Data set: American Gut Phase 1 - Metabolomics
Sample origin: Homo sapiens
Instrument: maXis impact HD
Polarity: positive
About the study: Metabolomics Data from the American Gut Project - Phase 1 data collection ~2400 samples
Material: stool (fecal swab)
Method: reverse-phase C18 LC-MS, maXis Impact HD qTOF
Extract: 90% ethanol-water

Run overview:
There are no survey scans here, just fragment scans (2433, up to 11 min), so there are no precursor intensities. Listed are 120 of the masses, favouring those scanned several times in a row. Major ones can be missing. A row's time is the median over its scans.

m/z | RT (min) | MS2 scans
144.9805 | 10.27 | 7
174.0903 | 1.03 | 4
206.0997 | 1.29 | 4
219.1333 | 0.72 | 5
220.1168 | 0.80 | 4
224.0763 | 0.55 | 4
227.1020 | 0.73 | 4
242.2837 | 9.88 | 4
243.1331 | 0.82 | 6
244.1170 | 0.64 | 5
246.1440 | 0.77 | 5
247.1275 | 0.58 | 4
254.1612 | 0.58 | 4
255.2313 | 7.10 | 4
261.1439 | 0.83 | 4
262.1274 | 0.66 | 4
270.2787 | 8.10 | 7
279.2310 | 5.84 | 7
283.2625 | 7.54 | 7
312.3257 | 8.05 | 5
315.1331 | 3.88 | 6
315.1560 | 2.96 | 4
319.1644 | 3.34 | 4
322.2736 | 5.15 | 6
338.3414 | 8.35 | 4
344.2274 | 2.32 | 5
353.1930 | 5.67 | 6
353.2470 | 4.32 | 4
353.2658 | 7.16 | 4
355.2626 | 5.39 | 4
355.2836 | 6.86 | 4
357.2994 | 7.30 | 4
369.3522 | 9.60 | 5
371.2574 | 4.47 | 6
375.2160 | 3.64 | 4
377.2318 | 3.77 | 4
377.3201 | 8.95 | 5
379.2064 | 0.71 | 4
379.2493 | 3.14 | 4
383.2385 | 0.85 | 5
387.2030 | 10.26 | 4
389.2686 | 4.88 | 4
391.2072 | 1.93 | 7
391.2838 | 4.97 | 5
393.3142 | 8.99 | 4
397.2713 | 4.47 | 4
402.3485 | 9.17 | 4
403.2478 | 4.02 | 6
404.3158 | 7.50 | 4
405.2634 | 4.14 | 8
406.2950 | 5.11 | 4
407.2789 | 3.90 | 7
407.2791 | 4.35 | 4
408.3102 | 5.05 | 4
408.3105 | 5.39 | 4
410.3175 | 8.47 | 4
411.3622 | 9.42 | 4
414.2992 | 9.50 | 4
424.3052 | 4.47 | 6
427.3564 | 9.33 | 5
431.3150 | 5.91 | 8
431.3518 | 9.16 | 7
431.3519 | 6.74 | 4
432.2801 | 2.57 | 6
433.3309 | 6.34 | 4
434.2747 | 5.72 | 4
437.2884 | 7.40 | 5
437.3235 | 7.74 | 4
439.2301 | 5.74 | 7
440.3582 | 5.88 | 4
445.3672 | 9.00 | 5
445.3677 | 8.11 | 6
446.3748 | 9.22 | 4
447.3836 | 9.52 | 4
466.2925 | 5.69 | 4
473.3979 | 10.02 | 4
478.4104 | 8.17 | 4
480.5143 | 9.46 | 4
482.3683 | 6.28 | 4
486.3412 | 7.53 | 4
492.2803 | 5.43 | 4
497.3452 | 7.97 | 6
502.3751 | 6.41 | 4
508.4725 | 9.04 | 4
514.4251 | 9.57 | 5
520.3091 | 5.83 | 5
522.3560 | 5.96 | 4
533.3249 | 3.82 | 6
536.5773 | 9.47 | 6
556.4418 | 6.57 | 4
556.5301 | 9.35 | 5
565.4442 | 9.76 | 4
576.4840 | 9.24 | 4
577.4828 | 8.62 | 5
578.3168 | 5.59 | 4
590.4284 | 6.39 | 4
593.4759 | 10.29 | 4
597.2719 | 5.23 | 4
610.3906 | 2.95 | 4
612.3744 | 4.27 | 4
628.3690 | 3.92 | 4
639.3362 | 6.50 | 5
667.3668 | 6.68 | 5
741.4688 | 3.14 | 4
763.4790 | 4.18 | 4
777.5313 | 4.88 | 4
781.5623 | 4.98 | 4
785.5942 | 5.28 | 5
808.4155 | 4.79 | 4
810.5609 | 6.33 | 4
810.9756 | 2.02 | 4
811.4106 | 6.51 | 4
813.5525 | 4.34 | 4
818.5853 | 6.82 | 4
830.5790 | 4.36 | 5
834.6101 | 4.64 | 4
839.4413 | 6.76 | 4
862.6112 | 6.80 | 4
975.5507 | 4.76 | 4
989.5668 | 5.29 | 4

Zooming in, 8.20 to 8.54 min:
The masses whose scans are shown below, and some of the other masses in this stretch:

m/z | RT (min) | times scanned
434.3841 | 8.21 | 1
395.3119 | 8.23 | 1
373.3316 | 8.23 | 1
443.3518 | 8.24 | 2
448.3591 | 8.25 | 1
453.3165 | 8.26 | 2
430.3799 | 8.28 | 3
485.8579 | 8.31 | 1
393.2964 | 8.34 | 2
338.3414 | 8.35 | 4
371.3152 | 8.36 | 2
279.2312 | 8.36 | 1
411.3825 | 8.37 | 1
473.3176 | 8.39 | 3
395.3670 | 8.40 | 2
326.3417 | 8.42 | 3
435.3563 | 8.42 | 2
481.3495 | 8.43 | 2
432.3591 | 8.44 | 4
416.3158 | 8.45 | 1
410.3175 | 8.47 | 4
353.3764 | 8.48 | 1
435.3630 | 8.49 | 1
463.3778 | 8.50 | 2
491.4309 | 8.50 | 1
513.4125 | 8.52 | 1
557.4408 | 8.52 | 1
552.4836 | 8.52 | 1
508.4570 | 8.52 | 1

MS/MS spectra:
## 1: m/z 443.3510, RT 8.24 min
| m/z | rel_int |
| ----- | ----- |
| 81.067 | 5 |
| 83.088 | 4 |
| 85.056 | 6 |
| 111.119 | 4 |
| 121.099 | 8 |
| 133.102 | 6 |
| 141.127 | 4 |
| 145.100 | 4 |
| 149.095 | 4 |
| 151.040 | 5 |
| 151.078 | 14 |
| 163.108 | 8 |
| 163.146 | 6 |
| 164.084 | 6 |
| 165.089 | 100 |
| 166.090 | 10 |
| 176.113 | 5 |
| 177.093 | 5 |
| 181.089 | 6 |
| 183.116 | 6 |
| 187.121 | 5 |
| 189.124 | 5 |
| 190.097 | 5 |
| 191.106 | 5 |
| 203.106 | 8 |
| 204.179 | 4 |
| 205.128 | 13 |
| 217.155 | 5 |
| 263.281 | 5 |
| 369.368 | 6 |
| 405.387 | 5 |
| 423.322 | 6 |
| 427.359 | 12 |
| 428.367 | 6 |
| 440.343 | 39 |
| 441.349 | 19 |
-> Ion formula C29H47O3+; adduct and structure open.
Peaks: 203.106: C13H15O2+; 191.106: C12H15O2+; 183.116: C14H15+; 165.089: C10H13O2+; 163.146: C12H19+; 149.095: C10H13O+; 145.100: C11H13+; 141.127: C9H17O+; 121.099: C9H13+

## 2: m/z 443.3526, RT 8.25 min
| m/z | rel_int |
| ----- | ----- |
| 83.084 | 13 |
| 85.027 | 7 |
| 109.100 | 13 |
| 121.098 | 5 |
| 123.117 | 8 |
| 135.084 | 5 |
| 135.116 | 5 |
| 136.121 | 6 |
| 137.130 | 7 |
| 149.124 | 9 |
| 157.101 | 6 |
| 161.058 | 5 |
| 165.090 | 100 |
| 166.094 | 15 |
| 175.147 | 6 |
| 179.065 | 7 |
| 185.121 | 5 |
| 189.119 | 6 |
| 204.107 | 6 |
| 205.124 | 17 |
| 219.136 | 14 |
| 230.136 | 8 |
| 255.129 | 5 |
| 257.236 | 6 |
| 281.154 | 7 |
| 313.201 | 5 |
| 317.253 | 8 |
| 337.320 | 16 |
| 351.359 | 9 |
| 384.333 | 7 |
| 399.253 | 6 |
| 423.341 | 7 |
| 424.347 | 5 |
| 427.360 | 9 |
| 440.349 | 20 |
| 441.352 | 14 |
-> Tentative composition C29H47O3+.
Chance of each structure: 13'-carboxy-alpha-tocopherol, Cc1c(C)c2c(c(C)c1O)CCC(C)(CCCC(C)CCCC(C)CCCC(C)C(=O)O)O2 as [M+H-H2O]+: 0.19; CC(C)=CCCC(C)=CCCC(C)=CCCC(C)(O)CCc1c(C)c(O)c(C)c(C)c1O as [M+H]+: 0.05; other: 0.76
Peaks: 219.136: C14H19O2+; 175.147: C13H19+; 165.090: C10H13O2+; 161.058: C10H9O2+; 157.101: C12H13+; 135.116: C10H15+; 109.100: C8H13+; 83.084: C6H11+

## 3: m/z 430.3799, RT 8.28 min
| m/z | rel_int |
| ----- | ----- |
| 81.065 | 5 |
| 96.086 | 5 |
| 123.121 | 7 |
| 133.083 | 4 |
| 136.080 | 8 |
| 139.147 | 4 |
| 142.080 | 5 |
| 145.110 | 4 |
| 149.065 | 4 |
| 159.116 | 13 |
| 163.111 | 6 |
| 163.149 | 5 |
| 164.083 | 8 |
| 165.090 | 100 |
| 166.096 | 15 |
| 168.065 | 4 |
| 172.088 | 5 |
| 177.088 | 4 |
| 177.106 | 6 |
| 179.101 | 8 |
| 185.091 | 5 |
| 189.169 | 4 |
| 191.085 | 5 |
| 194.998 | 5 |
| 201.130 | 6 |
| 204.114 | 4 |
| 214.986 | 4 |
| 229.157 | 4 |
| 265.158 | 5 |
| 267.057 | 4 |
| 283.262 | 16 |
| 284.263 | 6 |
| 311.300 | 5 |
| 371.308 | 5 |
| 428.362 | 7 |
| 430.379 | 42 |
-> By mass alone: 163.111 C11H15O+, 159.116 C12H15+.

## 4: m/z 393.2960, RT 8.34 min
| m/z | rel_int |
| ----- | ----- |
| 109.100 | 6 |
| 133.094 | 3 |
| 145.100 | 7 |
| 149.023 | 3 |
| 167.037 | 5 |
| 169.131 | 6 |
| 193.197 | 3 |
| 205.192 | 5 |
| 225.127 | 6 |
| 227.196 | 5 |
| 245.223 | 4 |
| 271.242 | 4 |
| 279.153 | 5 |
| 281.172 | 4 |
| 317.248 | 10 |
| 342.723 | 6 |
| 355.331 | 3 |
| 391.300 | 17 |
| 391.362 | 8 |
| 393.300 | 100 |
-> Tentative composition C24H41O4+. A better scan would help confirm this.

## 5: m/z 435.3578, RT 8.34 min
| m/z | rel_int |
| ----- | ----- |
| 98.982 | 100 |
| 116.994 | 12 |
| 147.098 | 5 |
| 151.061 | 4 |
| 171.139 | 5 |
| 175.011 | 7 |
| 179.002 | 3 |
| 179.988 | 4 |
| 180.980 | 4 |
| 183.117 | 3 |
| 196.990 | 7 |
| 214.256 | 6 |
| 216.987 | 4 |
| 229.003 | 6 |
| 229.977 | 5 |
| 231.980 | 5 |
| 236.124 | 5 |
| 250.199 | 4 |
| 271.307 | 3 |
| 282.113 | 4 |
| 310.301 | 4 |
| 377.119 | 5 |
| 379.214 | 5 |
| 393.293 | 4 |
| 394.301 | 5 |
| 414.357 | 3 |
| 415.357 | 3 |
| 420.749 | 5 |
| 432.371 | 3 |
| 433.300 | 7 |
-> Tentative composition C24H52O4P+. Much of the strong signal is not assigned to this ion.

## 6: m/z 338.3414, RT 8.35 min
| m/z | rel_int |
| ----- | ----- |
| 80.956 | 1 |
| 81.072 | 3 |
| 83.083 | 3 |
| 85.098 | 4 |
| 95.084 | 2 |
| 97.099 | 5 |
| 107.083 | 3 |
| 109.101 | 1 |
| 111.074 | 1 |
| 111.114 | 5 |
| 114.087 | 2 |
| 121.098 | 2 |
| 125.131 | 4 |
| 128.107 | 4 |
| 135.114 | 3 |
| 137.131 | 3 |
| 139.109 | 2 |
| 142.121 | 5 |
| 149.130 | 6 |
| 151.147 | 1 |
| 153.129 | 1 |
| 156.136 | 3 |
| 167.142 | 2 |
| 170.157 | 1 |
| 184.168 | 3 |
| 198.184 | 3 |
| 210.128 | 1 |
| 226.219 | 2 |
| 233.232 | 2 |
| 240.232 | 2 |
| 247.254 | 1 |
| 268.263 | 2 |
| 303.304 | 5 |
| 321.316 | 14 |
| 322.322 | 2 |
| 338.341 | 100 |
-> Ion formula C22H44NO+; adduct and structure open. A better scan would help confirm this.

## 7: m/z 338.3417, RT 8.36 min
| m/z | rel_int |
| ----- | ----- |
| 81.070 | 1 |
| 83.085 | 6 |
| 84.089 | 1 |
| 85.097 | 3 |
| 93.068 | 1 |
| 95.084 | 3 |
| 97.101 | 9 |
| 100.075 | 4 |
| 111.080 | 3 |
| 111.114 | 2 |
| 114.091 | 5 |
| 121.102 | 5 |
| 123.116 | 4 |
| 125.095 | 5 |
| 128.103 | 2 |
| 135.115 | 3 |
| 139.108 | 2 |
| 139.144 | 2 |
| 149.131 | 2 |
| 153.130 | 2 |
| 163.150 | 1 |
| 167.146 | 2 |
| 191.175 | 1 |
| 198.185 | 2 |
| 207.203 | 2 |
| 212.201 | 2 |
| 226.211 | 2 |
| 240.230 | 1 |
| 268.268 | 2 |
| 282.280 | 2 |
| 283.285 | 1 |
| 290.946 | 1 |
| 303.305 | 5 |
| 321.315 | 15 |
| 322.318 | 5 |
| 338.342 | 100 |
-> Likely formula C22H43NO ([M+H]+, ion C22H44NO+).
Peaks: 338.342: C22H44NO+ (precursor); 321.315: C22H41O+; 240.230: C15H30NO+; 212.201: C13H26NO+; 149.131: C11H17+; 125.095: C8H13O+; 123.116: C9H15+; 114.091: C6H12NO+; 111.080: C7H11O+; 100.075: C5H10NO+; 97.101: C7H13+; 83.085: C6H11+; 81.070: C6H9+

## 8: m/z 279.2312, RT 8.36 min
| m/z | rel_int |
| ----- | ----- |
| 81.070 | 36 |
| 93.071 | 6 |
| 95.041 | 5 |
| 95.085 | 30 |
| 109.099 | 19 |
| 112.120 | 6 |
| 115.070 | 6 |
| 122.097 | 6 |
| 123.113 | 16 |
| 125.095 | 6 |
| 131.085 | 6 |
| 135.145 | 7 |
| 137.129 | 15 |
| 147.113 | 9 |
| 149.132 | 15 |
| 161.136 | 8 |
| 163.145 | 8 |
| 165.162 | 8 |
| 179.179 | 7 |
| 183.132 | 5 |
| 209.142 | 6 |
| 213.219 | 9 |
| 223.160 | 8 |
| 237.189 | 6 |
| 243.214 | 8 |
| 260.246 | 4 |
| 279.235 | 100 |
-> By mass alone: 149.132 C11H17+, 95.085 C7H11+, 81.070 C6H9+.

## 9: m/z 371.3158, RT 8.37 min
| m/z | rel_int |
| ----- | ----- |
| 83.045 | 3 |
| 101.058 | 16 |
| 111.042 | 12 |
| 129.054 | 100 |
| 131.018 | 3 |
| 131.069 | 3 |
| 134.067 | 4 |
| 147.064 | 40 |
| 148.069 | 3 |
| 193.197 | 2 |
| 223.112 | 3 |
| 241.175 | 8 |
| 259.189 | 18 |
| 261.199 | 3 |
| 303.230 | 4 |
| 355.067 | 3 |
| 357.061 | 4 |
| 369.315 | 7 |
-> [M+H]+ of C22H42O4. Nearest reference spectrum Di(2-ethylhexyl) adipate, CCCCC(CC)COC(=O)CCCCC(=O)OCC(CC)CCCC; the fit is partial, so an isomer is as likely.
Peaks: 259.189: C14H27O4+; 147.064: C6H11O4+; 129.054: C6H9O3+; 111.042: C6H7O2+; 101.058: C5H9O2+

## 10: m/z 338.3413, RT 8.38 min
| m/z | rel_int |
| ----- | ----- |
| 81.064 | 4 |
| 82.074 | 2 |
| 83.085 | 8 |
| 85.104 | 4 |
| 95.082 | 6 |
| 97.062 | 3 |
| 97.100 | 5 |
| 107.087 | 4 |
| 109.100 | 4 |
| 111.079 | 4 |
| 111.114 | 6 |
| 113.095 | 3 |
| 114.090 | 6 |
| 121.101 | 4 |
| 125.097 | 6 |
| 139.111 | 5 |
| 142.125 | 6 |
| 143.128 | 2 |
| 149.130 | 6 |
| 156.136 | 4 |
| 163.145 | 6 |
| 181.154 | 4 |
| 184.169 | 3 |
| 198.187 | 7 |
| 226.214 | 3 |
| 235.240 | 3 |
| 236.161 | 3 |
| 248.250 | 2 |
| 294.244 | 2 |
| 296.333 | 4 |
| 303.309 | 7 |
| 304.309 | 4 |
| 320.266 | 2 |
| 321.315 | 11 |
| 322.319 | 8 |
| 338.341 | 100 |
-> Likely the lipid FA 22:1 amide (C22H43NO, [M+H]+).

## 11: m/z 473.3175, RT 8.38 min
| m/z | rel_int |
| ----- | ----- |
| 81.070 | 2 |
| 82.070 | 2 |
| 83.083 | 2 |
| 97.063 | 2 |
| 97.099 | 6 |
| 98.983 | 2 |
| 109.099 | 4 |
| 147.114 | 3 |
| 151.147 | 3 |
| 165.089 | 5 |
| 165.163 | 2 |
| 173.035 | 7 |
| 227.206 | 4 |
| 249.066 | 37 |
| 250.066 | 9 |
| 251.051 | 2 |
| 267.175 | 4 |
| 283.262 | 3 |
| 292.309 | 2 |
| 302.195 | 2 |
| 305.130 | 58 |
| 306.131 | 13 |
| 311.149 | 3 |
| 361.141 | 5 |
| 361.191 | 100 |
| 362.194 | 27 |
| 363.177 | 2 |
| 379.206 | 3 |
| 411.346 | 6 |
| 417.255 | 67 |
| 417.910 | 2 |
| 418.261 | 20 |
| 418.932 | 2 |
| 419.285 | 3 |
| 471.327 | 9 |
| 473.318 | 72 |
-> Likely formula C29H45O3P ([M+H]+, ion C29H46O3P+).
Chance of each structure for C29H45O3P [M+H]+: CC(C)(C)c1ccc(OP(C)(=O)Oc2ccc(C(C)(C)C)cc2C(C)(C)C)c(C(C)(C)C)c1: 0.25; bis(2,4-ditert-butylphenyl) methyl phosphite, COP(Oc1ccc(C(C)(C)C)cc1C(C)(C)C)Oc1ccc(C(C)(C)C)cc1C(C)(C)C: 0.14; Cc1cc(C(C)(C)C)c(OP(O)Oc2ccc(C(C)(C)C)cc2C(C)(C)C)c(C(C)(C)C)c1: 0.11; other: 0.50
Peaks: 473.318: C29H46O3P+ (precursor); 417.255: C25H38O3P+; 361.191: C21H30O3P+; 305.130: C17H22O3P+; 173.035: C7H10O3P+; 97.099: C7H13+

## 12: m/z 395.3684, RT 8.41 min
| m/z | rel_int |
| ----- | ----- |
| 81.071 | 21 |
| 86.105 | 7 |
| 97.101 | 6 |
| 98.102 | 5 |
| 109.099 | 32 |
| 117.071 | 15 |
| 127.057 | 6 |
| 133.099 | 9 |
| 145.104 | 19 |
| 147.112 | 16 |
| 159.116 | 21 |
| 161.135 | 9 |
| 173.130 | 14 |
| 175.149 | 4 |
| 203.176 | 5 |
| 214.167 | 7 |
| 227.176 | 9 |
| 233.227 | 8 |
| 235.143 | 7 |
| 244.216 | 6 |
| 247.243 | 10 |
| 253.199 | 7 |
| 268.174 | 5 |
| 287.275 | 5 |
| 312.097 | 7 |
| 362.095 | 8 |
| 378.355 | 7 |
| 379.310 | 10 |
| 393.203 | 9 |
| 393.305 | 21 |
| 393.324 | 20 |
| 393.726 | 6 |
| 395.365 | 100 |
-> Tentative composition C29H47+. A better scan would help confirm this.

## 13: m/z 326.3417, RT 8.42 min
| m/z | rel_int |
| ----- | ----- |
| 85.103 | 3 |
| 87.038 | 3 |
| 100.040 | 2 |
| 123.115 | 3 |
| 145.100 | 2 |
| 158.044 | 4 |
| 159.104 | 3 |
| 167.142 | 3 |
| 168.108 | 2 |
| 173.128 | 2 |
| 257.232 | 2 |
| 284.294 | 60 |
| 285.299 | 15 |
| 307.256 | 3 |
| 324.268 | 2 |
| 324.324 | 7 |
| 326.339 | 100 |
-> Ion formula C21H44NO+; adduct and structure open.
Chance of each structure for C21H43NO [M+H]+: N-propan-2-yloctadecanamide, CCCCCCCCCCCCCCCCCC(=O)NC(C)C: 0.11; 16-methyl-N-propan-2-ylheptadecanamide, CC(C)CCCCCCCCCCCCCCC(=O)NC(C)C: 0.05; other: 0.84
Peaks: 326.339: C21H44NO+ (precursor); 284.294: C18H38NO+; 167.142: C11H19O+; 123.115: C9H15+

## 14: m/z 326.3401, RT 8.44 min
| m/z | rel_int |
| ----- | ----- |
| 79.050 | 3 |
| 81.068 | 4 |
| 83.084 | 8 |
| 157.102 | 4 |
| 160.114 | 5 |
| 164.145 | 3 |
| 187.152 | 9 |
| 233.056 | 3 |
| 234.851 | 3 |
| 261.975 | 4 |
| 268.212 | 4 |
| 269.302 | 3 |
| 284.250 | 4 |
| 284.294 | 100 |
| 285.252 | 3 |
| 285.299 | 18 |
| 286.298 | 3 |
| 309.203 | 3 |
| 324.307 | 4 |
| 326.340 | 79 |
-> Tentative composition C21H44NO+.
Peaks: 326.340: C21H44NO+ (precursor); 284.294: C18H38NO+; 83.084: C6H11+

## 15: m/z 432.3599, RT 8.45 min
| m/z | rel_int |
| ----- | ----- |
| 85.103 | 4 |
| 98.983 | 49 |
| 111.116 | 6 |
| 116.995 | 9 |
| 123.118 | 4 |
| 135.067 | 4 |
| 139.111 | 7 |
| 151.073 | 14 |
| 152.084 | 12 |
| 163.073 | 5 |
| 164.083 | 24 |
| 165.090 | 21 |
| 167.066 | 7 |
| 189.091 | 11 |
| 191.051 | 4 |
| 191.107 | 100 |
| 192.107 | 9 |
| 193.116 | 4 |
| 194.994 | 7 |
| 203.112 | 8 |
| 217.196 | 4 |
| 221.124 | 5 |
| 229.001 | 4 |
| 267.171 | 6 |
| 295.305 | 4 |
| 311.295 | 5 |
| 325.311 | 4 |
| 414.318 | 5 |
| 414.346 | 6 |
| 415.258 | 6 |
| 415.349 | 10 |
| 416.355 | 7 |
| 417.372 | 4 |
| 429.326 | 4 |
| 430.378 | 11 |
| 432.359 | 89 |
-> By mass alone: 139.111 C9H15O+, 111.116 C8H15+.

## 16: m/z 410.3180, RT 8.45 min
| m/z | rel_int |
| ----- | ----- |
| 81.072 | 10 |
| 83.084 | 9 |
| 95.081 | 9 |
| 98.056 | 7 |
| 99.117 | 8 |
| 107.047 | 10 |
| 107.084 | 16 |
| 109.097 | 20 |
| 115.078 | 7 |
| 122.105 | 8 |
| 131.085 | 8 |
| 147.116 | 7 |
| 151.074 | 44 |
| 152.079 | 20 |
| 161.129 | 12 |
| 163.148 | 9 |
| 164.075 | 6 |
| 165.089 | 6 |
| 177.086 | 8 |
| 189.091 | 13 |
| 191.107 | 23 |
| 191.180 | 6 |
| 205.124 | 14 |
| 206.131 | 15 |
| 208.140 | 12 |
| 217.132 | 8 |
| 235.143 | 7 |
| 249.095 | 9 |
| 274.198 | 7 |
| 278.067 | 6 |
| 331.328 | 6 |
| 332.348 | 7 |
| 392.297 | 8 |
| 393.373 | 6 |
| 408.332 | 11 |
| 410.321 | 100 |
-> By mass alone: 163.148 C12H19+, 147.116 C11H15+, 131.085 C10H11+, 99.117 C7H15+, 83.084 C6H11+.

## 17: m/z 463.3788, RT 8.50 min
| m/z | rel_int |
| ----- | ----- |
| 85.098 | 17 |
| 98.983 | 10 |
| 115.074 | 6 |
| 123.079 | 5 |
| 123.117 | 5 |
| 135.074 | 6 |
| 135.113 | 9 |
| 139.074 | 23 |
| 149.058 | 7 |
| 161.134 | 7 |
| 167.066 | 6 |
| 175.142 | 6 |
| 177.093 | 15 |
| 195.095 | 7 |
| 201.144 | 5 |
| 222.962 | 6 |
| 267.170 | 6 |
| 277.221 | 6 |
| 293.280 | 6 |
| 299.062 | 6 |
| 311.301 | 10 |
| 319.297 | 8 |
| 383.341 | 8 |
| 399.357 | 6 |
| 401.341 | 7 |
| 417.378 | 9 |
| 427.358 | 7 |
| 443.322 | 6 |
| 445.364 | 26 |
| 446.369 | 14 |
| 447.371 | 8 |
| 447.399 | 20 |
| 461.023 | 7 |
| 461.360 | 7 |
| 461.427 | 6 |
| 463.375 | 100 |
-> Tentative composition C29H51O4+.

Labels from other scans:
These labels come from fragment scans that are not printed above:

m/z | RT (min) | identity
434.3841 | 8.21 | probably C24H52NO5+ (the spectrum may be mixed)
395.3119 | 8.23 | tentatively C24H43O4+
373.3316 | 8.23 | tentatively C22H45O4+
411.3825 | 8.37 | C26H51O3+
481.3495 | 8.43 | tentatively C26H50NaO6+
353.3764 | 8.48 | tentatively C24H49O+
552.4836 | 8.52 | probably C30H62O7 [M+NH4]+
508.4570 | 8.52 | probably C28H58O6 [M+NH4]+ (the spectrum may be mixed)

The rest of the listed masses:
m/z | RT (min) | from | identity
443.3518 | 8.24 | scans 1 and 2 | C29H47O3+
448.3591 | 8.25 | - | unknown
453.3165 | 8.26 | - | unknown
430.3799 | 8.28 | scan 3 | unknown
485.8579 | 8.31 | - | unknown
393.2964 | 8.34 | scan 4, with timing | tentatively C24H41O4+, though it may just be [M+Na]+ of the molecule that gives 371.3152 (tentatively Di(2-ethylhexyl) adipate or an isomer), usually a lab contaminant
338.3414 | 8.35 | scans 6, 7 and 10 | likely FA 22:1 amide, C22H43NO [M+H]+, usually a lab contaminant
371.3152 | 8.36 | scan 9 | tentatively Di(2-ethylhexyl) adipate or an isomer, C22H42O4 [M+H]+, usually a lab contaminant
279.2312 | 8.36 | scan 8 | unknown
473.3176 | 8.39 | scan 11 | probably C29H45O3P [M+H]+
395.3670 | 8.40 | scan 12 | tentatively C29H47+
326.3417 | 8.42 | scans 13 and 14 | C21H44NO+
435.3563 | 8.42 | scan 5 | tentatively C24H52O4P+ (the spectrum may be mixed)
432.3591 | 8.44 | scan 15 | unknown
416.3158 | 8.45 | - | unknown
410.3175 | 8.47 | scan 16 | unknown
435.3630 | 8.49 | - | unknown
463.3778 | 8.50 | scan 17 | tentatively C29H51O4+
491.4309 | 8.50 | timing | probably [M+H]+ of the molecule that gives 508.4570 (C28H58O6)
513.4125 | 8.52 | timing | probably [M+Na]+ of the molecule that gives 508.4570 (C28H58O6)
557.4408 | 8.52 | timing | probably [M+Na]+ of the molecule that gives 552.4836 (C30H62O7)

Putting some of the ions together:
- At 8.52 min, 2 masses probably come from one molecule, C30H62O7: 552.4836 [M+NH4]+ and 557.4408 [M+Na]+.
- At 8.52 min, 3 masses probably come from one molecule, C28H58O6: 508.4570 [M+NH4]+, 491.4309 [M+H]+ and 513.4125 [M+Na]+.